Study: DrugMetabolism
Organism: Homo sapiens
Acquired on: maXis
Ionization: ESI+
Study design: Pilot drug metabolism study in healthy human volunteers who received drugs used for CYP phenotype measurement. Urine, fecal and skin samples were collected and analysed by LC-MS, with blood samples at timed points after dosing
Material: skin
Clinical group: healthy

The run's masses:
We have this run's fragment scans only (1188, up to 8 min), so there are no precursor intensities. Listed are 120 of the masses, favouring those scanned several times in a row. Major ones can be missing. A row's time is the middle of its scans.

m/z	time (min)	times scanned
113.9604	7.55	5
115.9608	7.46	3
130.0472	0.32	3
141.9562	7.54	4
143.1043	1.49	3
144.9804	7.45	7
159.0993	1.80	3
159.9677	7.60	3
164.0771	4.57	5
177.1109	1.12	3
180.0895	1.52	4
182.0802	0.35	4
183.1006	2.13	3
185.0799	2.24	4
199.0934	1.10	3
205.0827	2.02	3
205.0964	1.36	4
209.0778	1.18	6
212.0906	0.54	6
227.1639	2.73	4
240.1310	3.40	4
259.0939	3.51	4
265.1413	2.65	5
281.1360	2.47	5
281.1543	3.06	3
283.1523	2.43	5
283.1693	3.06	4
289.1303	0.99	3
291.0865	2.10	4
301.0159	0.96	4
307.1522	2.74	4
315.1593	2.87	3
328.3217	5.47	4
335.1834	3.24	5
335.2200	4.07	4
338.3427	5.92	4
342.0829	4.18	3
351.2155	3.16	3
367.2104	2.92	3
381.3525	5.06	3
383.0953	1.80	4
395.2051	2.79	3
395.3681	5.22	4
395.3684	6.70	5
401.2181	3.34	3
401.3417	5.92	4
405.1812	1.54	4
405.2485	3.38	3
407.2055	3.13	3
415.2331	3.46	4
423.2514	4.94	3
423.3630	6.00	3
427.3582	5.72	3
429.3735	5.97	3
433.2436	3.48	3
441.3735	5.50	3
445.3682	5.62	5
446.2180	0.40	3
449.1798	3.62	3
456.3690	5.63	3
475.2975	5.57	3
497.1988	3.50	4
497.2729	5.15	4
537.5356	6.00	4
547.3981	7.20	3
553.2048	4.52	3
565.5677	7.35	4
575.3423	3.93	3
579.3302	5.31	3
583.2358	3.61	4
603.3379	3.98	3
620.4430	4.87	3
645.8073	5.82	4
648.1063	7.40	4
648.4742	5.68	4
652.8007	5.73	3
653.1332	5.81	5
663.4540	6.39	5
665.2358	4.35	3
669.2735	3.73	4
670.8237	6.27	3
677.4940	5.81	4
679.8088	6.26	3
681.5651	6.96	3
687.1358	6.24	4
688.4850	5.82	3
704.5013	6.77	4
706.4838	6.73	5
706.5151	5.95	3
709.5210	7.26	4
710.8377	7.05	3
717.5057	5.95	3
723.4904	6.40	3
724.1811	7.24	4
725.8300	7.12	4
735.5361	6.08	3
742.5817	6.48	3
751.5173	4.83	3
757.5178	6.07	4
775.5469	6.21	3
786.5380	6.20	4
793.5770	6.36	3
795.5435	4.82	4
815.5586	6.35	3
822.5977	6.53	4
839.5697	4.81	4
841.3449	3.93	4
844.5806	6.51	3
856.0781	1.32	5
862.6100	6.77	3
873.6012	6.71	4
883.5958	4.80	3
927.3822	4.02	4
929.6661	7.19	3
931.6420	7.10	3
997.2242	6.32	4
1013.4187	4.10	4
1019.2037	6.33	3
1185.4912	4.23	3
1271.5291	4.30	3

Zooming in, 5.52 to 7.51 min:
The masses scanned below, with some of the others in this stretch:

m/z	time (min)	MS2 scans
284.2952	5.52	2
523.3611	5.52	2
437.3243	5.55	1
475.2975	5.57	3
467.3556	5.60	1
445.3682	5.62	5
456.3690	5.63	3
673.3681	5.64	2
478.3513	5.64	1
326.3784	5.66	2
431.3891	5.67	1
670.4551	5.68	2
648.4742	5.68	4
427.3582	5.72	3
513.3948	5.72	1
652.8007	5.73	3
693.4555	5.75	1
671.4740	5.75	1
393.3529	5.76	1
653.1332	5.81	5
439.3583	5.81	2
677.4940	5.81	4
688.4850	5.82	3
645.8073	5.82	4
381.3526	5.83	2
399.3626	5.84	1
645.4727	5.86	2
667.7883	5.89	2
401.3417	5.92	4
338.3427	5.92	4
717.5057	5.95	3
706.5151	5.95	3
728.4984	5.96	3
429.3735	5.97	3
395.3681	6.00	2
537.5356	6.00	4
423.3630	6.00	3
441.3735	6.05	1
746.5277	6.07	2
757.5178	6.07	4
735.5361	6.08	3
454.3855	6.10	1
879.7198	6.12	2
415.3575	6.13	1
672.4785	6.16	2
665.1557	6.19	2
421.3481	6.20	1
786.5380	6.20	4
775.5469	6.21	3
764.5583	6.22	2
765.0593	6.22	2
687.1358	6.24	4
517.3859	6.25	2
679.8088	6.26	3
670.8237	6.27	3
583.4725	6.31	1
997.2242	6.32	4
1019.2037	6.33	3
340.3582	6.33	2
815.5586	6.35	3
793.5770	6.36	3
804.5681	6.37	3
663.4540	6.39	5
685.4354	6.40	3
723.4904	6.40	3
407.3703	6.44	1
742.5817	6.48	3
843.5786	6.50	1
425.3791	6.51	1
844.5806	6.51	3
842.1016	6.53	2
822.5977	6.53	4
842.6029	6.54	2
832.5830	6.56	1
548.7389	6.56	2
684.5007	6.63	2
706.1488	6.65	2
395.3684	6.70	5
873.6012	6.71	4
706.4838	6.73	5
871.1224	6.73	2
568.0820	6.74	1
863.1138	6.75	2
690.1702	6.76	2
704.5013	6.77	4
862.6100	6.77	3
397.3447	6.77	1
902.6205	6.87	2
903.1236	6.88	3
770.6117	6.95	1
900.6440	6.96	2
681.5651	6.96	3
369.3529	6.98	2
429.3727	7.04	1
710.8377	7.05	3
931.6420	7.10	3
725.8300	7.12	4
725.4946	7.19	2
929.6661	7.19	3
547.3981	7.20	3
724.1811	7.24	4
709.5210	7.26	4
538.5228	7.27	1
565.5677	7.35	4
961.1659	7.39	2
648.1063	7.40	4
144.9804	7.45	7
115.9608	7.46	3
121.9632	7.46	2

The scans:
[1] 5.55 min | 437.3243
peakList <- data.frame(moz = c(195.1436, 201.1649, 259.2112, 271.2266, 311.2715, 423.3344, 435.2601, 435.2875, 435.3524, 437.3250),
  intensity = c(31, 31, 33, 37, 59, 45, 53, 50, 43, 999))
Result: Ion formula probably C24H46NaO5+. Another ion of the same compound would help confirm this.

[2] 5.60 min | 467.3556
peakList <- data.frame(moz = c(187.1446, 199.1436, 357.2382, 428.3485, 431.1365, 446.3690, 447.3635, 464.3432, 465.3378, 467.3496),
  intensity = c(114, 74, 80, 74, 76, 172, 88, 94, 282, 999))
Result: Ion formula probably C31H47O3+. This scan alone may not settle the call.

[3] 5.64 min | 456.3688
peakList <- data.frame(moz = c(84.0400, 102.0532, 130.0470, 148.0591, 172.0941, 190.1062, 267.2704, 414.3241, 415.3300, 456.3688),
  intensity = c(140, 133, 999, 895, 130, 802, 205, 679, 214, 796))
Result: Ion C26H50NO5+, likely [M+H]+ of C26H49NO5; structure open.

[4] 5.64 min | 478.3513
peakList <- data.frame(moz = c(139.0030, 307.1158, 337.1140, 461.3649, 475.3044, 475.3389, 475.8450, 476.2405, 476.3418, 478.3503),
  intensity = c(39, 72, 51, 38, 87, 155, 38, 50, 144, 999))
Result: Elutes with scan 3, and the two masses fit one molecule, C26H49NO5, as [M+H]+ there and [M+Na]+ here. The ion is then C26H49NNaO5+.

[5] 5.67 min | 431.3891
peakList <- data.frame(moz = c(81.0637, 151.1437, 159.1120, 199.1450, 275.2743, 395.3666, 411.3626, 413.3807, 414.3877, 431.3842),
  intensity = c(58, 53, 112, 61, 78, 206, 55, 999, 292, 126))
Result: Ion formula probably C29H51O2+.

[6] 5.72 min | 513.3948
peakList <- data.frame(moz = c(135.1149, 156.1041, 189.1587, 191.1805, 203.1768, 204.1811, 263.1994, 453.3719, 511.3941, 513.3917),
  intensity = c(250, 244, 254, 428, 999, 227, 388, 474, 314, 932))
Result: Ion formula C33H53O4+; adduct and structure open.

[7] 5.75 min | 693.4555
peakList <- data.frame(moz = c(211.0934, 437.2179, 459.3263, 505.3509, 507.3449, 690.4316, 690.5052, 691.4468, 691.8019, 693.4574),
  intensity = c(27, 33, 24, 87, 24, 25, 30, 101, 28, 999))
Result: Ion formula C37H66NaO10+; adduct and structure open. Another ion of the same compound would help confirm this.

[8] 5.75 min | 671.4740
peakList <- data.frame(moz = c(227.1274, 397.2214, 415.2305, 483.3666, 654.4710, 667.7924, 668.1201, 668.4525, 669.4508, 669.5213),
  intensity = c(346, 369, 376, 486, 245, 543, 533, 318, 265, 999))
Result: Ion formula probably C37H67O10+. This scan alone may not settle the call.

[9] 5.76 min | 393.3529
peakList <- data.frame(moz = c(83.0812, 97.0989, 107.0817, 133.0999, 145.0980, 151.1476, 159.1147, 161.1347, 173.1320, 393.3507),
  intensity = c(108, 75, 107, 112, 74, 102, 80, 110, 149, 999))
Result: Ion formula C29H45+; adduct and structure open. This scan alone may not settle the call.

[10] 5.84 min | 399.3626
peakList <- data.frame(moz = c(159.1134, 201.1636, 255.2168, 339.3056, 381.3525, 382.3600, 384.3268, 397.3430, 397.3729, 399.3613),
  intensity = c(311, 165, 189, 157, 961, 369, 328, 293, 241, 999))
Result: Ion formula probably C28H47O+.

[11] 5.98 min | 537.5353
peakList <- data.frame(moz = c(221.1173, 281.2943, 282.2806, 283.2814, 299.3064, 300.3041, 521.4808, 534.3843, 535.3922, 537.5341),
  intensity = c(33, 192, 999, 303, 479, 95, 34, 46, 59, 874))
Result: Tentatively N-[2-(hexadecanoylamino)ethyl]hexadecanamide, CCCCCCCCCCCCCCCC(=O)NCCNC(=O)CCCCCCCCCCCCCCC or a related isomer (C34H68N2O2, [M+H]+).
Annotated peaks:
- 537.5341 = C34H69N2O2+ (precursor)
- 299.3064 = C18H39N2O+
- 282.2806 = C18H36NO+
- 281.2943 = C18H37N2+

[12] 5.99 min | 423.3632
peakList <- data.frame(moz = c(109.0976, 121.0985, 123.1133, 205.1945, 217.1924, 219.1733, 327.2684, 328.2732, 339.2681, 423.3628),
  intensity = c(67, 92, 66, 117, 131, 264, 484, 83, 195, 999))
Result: Ion C30H47O+, likely [M+H]+ of C30H46O; structure open.
Annotated peaks:
- 423.3628 = C30H47O+ (precursor)
- 339.2681 = C24H35O+ loss of C6H12
- 327.2684 = C23H35O+ loss of C7H12
- 219.1733 = C15H23O+
- 217.1924 = C16H25+
- 205.1945 = C15H25+

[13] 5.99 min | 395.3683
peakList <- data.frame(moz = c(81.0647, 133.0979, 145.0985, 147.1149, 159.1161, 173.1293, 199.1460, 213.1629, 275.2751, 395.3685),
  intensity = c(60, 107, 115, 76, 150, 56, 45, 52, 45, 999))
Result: Ion formula C29H47+; adduct and structure open. This scan alone may not settle the call.

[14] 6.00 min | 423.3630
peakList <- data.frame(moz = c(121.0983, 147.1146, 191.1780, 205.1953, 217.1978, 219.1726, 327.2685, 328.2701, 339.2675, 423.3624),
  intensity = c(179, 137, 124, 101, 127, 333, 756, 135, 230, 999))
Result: Ion C30H47O+, likely [M+H]+ of C30H46O; structure open.
Annotated peaks:
- 423.3624 = C30H47O+ (precursor)
- 339.2675 = C24H35O+ loss of C6H12
- 327.2685 = C23H35O+ loss of C7H12
- 219.1726 = C15H23O+
- 205.1953 = C15H25+
- 191.1780 = C14H23+
- 147.1146 = C11H15+

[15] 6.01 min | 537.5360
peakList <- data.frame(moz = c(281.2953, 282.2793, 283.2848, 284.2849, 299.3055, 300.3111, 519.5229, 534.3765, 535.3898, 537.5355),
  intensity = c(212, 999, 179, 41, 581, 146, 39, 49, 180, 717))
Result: Tentatively N-[2-(hexadecanoylamino)ethyl]hexadecanamide, CCCCCCCCCCCCCCCC(=O)NCCNC(=O)CCCCCCCCCCCCCCC or a related isomer (C34H68N2O2, [M+H]+). Likely class: Fatty Acyls.
Annotated peaks:
- 537.5355 = C34H69N2O2+ (precursor)
- 299.3055 = C18H39N2O+
- 282.2793 = C18H36NO+
- 281.2953 = C18H37N2+

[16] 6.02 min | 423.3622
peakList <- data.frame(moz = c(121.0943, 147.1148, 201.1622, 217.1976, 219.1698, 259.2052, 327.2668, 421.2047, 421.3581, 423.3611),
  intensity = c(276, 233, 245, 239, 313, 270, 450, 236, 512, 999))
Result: Ion formula probably C30H47O+. This scan alone may not settle the call.

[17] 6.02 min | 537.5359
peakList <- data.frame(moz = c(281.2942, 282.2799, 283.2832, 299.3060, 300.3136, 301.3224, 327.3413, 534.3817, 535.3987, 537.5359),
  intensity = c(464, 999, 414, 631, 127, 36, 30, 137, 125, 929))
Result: Tentatively N-[2-(hexadecanoylamino)ethyl]hexadecanamide, CCCCCCCCCCCCCCCC(=O)NCCNC(=O)CCCCCCCCCCCCCCC or a related isomer (C34H68N2O2, [M+H]+).
Annotated peaks:
- 537.5359 = C34H69N2O2+ (precursor)
- 299.3060 = C18H39N2O+
- 282.2799 = C18H36NO+
- 281.2942 = C18H37N2+

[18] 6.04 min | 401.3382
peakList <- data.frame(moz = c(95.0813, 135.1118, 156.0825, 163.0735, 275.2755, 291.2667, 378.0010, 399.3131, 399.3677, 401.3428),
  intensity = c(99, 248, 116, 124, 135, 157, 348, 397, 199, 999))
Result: Ion formula probably C27H45O2+. This scan alone may not settle the call.

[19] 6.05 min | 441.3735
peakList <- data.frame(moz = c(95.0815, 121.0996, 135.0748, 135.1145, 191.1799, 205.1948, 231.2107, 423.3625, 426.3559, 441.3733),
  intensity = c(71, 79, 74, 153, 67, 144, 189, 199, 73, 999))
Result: Ion formula C30H49O2+; adduct and structure open.

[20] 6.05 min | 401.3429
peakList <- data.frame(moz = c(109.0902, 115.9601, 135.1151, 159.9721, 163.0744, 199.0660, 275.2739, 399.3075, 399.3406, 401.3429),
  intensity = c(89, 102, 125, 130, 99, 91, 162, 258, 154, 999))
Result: Ion formula probably C27H45O2+. This scan alone may not settle the call.

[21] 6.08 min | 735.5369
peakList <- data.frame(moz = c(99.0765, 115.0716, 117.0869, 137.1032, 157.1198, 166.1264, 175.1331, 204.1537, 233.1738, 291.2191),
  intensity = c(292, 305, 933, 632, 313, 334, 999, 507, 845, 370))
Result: No confident match or formula.

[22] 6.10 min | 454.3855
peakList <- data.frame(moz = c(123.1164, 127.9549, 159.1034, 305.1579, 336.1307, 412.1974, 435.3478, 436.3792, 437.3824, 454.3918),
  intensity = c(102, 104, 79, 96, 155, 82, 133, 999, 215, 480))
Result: Ion formula probably C27H52NO4+. This scan alone may not settle the call.
Annotated peaks:
- 454.3918 = C27H52NO4+ (precursor)
- 436.3792 = C27H50NO3+ loss of H2O
- 123.1164 = C9H15+

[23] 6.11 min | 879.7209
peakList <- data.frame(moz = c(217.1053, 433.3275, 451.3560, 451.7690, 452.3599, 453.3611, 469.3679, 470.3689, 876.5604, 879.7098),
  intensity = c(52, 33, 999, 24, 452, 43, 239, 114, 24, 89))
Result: Ion formula probably C58H96NaO4+.

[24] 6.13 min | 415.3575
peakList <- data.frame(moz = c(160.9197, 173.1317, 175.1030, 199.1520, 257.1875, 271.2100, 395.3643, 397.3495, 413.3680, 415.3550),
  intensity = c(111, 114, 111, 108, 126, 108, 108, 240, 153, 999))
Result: Ion formula probably C28H47O2+.

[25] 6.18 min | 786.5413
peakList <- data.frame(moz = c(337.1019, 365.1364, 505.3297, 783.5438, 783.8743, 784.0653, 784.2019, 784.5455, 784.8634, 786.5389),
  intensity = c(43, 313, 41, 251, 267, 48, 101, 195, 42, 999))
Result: Ion formula probably C46H77NO7P+. Another ion of the same compound would help confirm this.

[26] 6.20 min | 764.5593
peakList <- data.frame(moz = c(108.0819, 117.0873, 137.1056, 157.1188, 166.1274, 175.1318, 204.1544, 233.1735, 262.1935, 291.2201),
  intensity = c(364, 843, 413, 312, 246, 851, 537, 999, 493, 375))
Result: A weak lead: HexCer 36:2;O3, C42H79NO9, [M+Na]+. Another ion of the same compound would help confirm this.
Annotated peaks:
- 233.1735 = C12H25O4+
- 175.1318 = C9H19O3+
- 108.0819 = C7H10N+

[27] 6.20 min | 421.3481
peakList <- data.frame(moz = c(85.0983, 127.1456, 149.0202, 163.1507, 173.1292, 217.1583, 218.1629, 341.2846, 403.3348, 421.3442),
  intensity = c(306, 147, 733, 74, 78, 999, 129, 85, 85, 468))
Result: Ion formula probably C30H45O+. This scan alone may not settle the call.

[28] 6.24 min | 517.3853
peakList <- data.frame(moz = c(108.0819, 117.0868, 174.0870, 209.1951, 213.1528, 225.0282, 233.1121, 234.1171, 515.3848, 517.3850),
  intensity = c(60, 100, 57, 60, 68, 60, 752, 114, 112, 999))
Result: Fragments with one fitting formula: 108.0819 C7H10N+.

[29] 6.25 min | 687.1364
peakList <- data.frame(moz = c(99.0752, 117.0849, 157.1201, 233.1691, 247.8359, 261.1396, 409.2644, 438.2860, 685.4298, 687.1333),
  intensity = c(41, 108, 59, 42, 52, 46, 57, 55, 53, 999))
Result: No confident match or formula.

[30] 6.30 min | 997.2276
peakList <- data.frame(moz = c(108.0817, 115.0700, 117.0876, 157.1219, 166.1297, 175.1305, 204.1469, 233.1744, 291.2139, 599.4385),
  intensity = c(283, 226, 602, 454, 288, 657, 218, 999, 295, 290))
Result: Fragments with one fitting formula: 108.0817 C7H10N+.

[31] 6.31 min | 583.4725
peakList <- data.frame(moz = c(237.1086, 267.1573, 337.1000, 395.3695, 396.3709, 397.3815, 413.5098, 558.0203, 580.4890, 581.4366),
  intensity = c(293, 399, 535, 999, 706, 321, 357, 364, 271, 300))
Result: Ion formula probably C38H63O4+. This scan alone may not settle the call.

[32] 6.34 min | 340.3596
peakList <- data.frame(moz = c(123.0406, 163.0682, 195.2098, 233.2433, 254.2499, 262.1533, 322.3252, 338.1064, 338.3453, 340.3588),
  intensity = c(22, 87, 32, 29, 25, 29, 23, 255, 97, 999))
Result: Ion formula probably C22H46NO+. This scan alone may not settle the call.

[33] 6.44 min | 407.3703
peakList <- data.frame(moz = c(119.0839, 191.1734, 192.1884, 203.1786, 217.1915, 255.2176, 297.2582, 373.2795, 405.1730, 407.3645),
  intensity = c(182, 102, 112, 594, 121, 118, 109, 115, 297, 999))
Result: Ion formula C30H47+; adduct and structure open. This scan alone may not settle the call.

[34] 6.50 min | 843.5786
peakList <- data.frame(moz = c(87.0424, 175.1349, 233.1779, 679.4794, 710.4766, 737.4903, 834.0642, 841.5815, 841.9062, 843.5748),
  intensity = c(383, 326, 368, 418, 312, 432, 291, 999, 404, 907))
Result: Fragments with one fitting formula: 87.0424 C4H7O2+.

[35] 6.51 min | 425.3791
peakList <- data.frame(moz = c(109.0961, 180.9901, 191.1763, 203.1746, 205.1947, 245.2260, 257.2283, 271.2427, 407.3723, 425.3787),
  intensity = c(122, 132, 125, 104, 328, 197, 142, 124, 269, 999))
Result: Ion formula probably C30H49O+.

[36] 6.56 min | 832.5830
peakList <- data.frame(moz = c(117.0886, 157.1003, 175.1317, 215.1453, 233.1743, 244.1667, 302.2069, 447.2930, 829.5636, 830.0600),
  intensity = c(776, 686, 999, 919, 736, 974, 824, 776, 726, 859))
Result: A weak lead: PC 40:7, C48H82NO8P, [M+H]+. This scan alone may not settle the call.
Annotated peaks:
- 244.1667 = C16H22NO+
- 233.1743 = C12H25O4+
- 175.1317 = C9H19O3+
- 157.1003 = C12H13+

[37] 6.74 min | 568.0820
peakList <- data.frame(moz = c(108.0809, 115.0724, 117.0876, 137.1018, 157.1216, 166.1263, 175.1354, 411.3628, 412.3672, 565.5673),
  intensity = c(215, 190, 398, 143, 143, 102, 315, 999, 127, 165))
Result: Fragments with one fitting formula: 108.0809 C7H10N+.

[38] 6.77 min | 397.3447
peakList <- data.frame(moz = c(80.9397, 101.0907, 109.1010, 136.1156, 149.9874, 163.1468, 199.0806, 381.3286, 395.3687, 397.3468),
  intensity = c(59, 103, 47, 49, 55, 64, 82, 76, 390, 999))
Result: Ion formula probably C28H45O+. This scan alone may not settle the call.

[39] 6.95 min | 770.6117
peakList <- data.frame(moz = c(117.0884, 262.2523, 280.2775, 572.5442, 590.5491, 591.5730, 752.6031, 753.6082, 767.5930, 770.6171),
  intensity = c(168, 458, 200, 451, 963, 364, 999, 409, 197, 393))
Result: Ion C44H84NO9+, likely [M+H]+ of C44H83NO9; structure open. Likely class: Sphingolipids.
Annotated peaks:
- 770.6171 = C44H84NO9+ (precursor)
- 752.6031 = C44H82NO8+ loss of H2O
- 591.5730 = C39H75O3+
- 590.5491 = C38H72NO3+
- 262.2523 = C18H32N+

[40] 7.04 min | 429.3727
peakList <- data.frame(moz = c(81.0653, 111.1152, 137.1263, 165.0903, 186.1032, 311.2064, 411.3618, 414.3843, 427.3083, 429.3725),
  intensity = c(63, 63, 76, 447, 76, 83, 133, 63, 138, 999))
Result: Ion formula C29H49O2+; adduct and structure open.

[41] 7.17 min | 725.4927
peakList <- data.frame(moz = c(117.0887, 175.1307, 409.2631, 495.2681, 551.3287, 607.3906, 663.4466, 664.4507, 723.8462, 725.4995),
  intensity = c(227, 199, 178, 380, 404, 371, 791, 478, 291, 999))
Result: Unknown.

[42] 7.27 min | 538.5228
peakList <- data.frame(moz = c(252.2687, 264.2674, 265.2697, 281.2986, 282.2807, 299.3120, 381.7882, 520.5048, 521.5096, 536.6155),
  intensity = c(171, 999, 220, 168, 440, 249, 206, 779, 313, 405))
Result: Ion C34H68NO3+, likely [M+H]+ of C34H67NO3; structure open. Likely class: Sphingolipids.
Annotated peaks:
- 520.5048 = C34H66NO2+ loss of H2O
- 282.2807 = C18H36NO+
- 264.2674 = C18H34N+
- 252.2687 = C17H34N+

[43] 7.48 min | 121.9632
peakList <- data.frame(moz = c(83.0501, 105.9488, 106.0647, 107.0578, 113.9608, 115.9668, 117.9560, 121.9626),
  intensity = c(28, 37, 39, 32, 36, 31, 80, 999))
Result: Reads as inorganic or metal-containing ion. This scan alone may not settle the call.

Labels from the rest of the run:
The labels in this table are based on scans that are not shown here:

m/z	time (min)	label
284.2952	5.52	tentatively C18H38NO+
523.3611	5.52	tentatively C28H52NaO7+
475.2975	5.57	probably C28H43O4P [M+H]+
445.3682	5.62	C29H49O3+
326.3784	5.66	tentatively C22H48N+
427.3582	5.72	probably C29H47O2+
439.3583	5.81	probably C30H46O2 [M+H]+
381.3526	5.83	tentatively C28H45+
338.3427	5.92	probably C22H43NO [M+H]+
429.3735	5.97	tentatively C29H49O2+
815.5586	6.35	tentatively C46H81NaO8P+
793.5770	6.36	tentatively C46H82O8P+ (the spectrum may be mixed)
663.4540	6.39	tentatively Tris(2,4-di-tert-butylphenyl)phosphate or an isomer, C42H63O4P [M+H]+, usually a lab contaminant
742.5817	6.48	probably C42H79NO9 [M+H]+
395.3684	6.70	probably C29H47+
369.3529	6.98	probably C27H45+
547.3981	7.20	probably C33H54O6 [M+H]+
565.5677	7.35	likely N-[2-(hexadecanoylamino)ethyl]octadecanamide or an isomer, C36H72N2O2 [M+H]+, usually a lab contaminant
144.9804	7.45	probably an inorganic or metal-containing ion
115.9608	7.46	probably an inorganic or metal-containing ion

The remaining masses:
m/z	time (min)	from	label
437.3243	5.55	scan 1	tentatively C24H46NaO5+, in a PEG-type series, so probably a contaminant
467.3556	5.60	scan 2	tentatively C31H47O3+
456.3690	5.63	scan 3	probably C26H49NO5 [M+H]+
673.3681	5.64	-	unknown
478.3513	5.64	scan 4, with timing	probably [M+Na]+ of the molecule that gives 456.3690 (C26H49NO5)
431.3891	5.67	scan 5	tentatively C29H51O2+
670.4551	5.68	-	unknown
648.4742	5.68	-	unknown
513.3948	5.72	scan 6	probably C33H53O4+
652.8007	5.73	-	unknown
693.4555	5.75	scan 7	probably C37H66NaO10+
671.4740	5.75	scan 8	tentatively C37H67O10+
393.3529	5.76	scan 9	probably C29H45+
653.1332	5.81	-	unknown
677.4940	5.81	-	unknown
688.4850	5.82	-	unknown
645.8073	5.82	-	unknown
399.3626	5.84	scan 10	tentatively C28H47O+
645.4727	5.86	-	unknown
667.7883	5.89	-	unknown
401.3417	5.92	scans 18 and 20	tentatively C27H45O2+
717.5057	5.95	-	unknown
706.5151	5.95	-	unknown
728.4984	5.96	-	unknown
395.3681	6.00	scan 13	probably C29H47+
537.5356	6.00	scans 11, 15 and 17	tentatively N-[2-(hexadecanoylamino)ethyl]hexadecanamide or an isomer, C34H68N2O2 [M+H]+, usually a lab contaminant
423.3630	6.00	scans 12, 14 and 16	probably C30H46O [M+H]+
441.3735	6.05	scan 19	probably C30H49O2+
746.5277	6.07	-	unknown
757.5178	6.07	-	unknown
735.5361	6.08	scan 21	unknown
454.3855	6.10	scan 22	tentatively C27H52NO4+
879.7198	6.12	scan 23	tentatively C58H96NaO4+
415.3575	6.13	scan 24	tentatively C28H47O2+
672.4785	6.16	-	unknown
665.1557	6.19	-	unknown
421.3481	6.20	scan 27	tentatively C30H45O+
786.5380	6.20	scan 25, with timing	tentatively C46H77NO7P+, though it may just be [M+2Na-H]+ of the molecule that gives 764.5583 (tentatively HexCer 36:2;O3)
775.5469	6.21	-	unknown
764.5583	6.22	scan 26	tentatively HexCer 36:2;O3, C42H79NO9 [M+Na]+
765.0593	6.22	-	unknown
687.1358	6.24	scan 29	unknown
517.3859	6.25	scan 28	unknown
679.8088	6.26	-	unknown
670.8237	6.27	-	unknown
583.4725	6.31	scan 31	tentatively C38H63O4+
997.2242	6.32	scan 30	unknown
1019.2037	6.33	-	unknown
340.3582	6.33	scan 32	tentatively C22H46NO+
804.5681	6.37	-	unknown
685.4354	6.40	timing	probably [M+Na]+ of the molecule that gives 663.4540 (tentatively Tris(2,4-di-tert-butylphenyl)phosphate or an isomer), usually a lab contaminant
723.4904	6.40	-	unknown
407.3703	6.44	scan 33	probably C30H47+
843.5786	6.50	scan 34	unknown
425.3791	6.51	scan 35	tentatively C30H49O+
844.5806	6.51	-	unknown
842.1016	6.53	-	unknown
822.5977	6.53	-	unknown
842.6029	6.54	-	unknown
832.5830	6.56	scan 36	tentatively PC 40:7, C48H82NO8P [M+H]+
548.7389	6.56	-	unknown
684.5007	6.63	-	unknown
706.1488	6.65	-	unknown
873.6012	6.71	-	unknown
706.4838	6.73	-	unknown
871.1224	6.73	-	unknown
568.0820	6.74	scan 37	unknown
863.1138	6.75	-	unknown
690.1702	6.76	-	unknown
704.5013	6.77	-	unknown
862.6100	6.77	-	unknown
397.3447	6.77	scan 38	tentatively C28H45O+
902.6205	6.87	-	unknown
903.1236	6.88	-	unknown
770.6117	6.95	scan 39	probably C44H83NO9 [M+H]+
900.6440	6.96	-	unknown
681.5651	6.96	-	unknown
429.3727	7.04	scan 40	probably C29H49O2+
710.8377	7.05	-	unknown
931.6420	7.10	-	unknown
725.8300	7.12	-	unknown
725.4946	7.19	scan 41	unknown
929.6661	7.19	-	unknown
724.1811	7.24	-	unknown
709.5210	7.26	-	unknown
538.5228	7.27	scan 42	probably C34H67NO3 [M+H]+
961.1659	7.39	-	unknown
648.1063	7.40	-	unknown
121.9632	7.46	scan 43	probably an inorganic or metal-containing ion

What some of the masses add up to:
- At 5.63 min, 2 masses probably come from one molecule, C26H49NO5: 456.3690 [M+H]+ and 478.3513 [M+Na]+.
- At 6.39 min, 2 masses probably come from one molecule, tentatively Tris(2,4-di-tert-butylphenyl)phosphate or an isomer (C42H63O4P), usually a lab contaminant: 663.4540 [M+H]+ and 685.4354 [M+Na]+.